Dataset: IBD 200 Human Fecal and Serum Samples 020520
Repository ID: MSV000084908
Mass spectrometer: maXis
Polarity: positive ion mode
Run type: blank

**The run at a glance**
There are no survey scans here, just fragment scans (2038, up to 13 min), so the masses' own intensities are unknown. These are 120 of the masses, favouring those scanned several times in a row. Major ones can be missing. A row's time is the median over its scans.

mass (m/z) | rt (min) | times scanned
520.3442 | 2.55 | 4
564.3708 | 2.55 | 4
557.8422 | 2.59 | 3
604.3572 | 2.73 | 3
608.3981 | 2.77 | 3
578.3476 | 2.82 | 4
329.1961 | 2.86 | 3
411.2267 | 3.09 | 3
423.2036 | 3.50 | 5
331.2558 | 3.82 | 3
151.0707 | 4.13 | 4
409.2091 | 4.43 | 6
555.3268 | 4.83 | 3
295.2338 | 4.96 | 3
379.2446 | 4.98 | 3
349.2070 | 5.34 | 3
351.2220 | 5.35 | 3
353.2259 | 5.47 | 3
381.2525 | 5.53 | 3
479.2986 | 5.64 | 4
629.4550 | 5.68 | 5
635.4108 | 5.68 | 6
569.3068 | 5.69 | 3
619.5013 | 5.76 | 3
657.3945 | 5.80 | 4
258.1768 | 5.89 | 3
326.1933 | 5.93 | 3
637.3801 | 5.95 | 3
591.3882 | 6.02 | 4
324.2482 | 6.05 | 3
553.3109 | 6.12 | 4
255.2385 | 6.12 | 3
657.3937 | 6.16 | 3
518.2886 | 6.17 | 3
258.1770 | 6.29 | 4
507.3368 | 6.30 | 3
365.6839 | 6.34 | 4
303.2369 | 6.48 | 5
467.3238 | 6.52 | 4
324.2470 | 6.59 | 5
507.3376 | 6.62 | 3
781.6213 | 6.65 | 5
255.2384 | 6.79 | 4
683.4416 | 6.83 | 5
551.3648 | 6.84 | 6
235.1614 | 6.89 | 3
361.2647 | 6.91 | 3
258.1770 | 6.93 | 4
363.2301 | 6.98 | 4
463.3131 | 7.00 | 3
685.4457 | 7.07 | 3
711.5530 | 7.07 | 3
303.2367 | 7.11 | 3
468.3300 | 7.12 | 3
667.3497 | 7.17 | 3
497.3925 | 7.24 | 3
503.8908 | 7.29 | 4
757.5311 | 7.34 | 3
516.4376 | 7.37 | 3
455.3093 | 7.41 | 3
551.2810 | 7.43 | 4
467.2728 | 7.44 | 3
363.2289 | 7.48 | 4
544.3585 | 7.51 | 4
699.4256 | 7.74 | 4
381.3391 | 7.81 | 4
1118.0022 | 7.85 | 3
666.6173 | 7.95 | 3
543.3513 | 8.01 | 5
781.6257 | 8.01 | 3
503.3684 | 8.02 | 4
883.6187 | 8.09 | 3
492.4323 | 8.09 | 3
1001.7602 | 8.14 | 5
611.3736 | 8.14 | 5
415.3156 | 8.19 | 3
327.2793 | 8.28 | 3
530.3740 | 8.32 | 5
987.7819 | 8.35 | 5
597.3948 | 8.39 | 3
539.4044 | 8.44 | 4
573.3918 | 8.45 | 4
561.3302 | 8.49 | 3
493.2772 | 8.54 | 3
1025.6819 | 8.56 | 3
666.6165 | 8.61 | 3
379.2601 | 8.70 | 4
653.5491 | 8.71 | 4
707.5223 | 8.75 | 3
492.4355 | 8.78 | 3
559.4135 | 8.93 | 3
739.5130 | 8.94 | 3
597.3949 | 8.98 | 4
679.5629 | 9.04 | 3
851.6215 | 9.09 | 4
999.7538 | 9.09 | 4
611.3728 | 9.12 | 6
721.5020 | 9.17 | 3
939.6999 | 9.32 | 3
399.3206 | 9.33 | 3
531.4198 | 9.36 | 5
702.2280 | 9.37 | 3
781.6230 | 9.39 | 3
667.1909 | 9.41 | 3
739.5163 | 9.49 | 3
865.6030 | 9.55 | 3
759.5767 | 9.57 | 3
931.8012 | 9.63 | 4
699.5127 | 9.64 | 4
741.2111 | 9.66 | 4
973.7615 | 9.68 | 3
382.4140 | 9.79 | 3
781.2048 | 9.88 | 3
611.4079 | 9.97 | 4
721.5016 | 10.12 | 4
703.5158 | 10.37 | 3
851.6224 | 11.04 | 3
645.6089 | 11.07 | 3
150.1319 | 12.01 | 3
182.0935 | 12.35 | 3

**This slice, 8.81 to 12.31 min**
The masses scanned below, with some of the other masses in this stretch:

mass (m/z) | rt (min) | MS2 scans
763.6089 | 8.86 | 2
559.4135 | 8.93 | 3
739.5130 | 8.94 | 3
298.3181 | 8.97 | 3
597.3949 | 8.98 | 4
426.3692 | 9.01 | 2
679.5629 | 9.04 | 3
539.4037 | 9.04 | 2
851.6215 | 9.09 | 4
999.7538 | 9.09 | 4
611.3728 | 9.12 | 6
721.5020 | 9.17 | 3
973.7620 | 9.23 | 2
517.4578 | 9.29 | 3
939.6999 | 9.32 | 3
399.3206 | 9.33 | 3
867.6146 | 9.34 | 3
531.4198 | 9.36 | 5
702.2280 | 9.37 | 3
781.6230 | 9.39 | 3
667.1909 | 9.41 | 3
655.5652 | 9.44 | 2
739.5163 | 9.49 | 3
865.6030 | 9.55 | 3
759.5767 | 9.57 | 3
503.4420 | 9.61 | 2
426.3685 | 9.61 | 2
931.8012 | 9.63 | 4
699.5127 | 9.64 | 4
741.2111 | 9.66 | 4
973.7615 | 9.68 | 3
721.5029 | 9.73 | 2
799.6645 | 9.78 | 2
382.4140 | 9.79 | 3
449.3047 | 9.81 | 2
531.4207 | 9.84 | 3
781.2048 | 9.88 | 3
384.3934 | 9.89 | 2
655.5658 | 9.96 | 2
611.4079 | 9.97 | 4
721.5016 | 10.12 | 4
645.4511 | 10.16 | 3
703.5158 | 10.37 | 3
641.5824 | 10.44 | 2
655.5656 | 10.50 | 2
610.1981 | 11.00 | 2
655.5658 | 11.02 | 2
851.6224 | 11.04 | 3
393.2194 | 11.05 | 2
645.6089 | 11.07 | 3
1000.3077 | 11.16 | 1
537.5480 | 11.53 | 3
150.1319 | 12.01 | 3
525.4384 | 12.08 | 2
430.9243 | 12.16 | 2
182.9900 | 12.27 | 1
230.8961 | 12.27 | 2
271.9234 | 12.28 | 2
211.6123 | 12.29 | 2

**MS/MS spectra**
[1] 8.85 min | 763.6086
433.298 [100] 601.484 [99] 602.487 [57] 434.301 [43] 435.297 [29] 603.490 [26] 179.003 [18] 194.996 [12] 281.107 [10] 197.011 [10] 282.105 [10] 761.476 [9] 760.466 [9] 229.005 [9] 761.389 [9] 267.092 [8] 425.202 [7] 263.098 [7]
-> Best ion formula, uncertain: C44H84NaO8+. This scan alone may not settle the call. Confidence 0.87.
Peak formulas, by exact mass:
601.484 = C36H66NaO5+
435.297 = C22H43O8+

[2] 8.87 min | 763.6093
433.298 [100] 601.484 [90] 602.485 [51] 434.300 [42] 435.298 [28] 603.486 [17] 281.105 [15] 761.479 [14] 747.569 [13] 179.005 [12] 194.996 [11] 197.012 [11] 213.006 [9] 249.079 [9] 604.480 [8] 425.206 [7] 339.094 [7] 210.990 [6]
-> Best ion formula, uncertain: C44H84NaO8+. This scan alone may not settle the call. Confidence 0.85.
Peak formulas, by exact mass:
747.569 = C43H80NaO8+ loss of CH4
601.484 = C36H66NaO5+
435.298 = C22H43O8+

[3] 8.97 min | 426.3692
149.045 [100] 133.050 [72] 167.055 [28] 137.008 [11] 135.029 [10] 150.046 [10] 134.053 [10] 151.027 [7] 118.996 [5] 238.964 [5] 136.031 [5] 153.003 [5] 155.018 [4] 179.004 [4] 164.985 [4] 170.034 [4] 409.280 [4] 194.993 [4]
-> Reads as siloxane background ion. Confidence 0.95.

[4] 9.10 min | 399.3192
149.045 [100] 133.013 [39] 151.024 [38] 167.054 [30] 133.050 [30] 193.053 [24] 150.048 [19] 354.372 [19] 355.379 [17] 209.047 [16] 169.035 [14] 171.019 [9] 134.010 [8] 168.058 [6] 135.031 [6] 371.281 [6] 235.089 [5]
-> Reads as siloxane background ion. Confidence 0.95.

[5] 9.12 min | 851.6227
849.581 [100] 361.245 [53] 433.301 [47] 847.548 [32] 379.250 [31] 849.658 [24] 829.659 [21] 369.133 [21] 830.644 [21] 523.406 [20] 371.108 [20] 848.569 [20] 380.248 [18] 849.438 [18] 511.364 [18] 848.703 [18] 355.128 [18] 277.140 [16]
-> Best ion formula, uncertain: C48H88N2O8P+. Another ion of the same compound would help confirm this.

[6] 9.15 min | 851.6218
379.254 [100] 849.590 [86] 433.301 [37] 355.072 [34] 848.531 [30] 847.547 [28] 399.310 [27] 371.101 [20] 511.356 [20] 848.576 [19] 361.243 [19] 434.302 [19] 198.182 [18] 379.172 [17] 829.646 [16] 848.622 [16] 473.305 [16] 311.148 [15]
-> Best ion formula, uncertain: C48H88N2O8P+. Another ion of the same compound would help confirm this. Confidence 0.59.

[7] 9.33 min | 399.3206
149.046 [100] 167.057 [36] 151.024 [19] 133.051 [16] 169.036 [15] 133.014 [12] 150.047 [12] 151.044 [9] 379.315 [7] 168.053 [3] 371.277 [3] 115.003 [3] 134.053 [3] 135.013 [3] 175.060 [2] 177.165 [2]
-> Reads as siloxane background ion. Confidence 0.95.

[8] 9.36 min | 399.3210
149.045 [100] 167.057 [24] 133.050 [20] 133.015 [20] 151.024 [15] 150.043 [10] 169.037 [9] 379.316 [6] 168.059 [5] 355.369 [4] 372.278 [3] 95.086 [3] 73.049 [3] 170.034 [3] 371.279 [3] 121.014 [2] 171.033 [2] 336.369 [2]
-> Reads as siloxane background ion. Confidence 0.95.

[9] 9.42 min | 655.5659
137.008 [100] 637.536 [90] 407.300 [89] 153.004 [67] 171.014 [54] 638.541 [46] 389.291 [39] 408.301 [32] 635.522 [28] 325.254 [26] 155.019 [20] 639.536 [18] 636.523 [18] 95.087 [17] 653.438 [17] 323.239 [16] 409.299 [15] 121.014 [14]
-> Best ion formula, uncertain: C43H75O4+. This spectrum alone may not be enough to confirm it. Much of the strong signal is not assigned to this ion.

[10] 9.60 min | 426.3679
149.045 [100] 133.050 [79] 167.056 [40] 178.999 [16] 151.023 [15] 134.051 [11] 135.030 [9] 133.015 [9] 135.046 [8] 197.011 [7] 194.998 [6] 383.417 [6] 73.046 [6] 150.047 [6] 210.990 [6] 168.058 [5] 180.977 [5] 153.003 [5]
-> Reads as siloxane background ion. Confidence 0.95.

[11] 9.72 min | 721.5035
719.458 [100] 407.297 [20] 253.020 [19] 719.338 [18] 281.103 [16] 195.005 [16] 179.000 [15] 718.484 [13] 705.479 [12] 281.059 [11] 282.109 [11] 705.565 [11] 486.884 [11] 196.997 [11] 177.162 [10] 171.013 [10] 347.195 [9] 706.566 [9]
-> Best ion formula, uncertain: C40H74KO8+. Another ion of the same compound would help confirm this.

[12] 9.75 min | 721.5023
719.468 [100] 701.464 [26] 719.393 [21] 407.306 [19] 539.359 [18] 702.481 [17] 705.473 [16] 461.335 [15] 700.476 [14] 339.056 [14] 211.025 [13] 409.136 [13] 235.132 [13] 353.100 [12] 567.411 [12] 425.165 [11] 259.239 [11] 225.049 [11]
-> Best ion formula, uncertain: C40H74KO8+. Another ion of the same compound would help confirm this.

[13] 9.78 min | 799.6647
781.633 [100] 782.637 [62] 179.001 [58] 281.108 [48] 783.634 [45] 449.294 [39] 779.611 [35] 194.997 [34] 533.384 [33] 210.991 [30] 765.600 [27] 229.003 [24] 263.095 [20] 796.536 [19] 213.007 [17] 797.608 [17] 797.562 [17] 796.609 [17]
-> A weak lead: SM 41:2;O2, C46H91N2O6P, [M+H]+. This scan alone may not settle the call. Confidence 0.68.
Peak formulas, by exact mass:
783.634 = C45H88N2O6P+ loss of CH4
782.637 = C46H89NO6P+ loss of NH3

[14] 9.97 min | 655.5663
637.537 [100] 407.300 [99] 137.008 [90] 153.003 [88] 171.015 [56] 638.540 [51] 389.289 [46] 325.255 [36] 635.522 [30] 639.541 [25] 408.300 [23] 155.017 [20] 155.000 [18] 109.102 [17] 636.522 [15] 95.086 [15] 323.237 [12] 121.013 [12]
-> Best ion formula, uncertain: C43H75O4+. This spectrum alone may not be enough to confirm it. Much of the strong signal is not assigned to this ion.

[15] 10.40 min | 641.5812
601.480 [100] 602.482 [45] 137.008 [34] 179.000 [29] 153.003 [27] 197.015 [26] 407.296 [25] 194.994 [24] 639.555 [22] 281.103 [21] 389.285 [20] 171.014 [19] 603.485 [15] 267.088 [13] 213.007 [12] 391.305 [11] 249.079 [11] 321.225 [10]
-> Best ion formula, uncertain: C41H78NaO3+. Another ion of the same compound would help confirm this. Much of the strong signal is not assigned to this ion.

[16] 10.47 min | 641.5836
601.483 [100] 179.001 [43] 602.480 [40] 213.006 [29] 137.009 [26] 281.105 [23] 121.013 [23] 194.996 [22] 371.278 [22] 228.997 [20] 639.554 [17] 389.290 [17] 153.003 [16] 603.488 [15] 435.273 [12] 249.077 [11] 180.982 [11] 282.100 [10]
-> Best ion formula, uncertain: C41H78NaO3+. Another ion of the same compound would help confirm this. Much of the strong signal is not assigned to this ion.

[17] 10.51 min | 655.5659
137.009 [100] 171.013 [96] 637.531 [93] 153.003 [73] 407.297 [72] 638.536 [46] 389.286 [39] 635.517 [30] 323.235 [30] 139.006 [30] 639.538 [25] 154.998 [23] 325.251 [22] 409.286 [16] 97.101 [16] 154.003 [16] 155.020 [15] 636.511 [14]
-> Best ion formula, uncertain: C43H75O4+. This spectrum alone may not be enough to confirm it. Much of the strong signal is not assigned to this ion.

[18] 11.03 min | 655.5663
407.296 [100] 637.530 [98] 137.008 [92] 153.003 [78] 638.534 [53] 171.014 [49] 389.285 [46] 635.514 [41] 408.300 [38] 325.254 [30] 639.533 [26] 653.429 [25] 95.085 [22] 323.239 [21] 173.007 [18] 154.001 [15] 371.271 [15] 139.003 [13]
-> Best ion formula, uncertain: C43H75O4+. This spectrum alone may not be enough to confirm it. Much of the strong signal is not assigned to this ion.

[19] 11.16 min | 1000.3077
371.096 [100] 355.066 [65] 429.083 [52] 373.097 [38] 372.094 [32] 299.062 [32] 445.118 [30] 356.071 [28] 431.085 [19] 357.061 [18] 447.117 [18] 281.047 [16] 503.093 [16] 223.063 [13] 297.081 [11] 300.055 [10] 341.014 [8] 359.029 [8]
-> Reads as siloxane background ion. Confidence 0.95.

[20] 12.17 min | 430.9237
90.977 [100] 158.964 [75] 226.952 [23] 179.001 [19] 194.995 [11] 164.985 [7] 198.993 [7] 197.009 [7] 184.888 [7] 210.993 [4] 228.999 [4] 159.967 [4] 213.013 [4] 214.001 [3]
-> Reads as inorganic or metal-containing ion. Confidence 0.80.

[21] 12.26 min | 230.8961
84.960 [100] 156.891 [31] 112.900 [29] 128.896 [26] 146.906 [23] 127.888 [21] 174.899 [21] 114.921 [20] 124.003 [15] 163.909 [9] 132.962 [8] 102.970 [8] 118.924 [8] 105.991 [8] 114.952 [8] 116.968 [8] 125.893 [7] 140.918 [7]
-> Reads as inorganic or metal-containing ion. Confidence 0.80.

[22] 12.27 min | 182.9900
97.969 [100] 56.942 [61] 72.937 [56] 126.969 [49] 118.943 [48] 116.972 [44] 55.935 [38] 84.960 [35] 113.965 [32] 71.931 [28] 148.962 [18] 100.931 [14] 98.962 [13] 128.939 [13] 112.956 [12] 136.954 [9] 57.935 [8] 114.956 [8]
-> Reads as inorganic or metal-containing ion. Confidence 0.80.

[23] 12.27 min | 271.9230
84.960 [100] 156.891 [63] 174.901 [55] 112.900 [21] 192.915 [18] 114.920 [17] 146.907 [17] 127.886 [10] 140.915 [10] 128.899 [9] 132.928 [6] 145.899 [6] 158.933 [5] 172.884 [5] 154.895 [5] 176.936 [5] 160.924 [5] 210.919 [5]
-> Reads as inorganic or metal-containing ion. Confidence 0.80.

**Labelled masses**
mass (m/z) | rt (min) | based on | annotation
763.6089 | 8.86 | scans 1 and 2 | tentatively C44H84NaO8+
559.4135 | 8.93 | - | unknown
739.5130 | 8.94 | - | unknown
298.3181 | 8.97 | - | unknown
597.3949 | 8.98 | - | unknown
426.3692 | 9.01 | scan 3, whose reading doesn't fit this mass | unknown
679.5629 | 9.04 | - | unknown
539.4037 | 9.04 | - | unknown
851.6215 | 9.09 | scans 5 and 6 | tentatively C48H88N2O8P+
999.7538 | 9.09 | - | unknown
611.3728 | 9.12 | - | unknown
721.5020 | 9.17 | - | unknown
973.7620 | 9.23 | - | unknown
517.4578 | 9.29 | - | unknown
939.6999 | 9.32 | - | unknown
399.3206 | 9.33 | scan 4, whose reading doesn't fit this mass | unknown
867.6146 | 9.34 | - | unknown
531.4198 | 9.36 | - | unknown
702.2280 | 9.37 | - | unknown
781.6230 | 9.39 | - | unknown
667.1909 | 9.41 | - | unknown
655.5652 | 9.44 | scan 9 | tentatively C43H75O4+ (the spectrum may be mixed)
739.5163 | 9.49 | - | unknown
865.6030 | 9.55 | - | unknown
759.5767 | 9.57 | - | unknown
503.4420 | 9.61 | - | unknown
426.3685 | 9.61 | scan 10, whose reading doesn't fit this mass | unknown
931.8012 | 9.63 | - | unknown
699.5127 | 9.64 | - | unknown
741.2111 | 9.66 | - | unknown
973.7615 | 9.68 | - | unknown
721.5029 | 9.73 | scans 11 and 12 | tentatively C40H74KO8+
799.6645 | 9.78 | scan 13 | tentatively SM 41:2;O2, C46H91N2O6P [M+H]+
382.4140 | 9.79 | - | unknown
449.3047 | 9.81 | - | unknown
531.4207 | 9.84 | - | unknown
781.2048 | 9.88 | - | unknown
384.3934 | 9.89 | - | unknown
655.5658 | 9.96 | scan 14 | tentatively C43H75O4+ (the spectrum may be mixed)
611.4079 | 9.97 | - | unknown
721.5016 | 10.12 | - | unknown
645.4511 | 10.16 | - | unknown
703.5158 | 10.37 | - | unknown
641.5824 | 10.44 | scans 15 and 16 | tentatively C41H78NaO3+ (the spectrum may be mixed)
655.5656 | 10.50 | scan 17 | tentatively C43H75O4+ (the spectrum may be mixed)
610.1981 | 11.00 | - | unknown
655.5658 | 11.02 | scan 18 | tentatively C43H75O4+ (the spectrum may be mixed)
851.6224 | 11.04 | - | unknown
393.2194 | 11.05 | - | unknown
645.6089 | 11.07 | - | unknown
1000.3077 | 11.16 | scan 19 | probably a siloxane background ion
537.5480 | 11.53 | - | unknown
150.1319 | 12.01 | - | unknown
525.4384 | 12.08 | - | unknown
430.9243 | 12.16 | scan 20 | probably an inorganic or metal-containing ion
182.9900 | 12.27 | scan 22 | probably an inorganic or metal-containing ion
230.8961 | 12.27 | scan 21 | probably an inorganic or metal-containing ion
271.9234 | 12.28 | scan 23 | probably an inorganic or metal-containing ion
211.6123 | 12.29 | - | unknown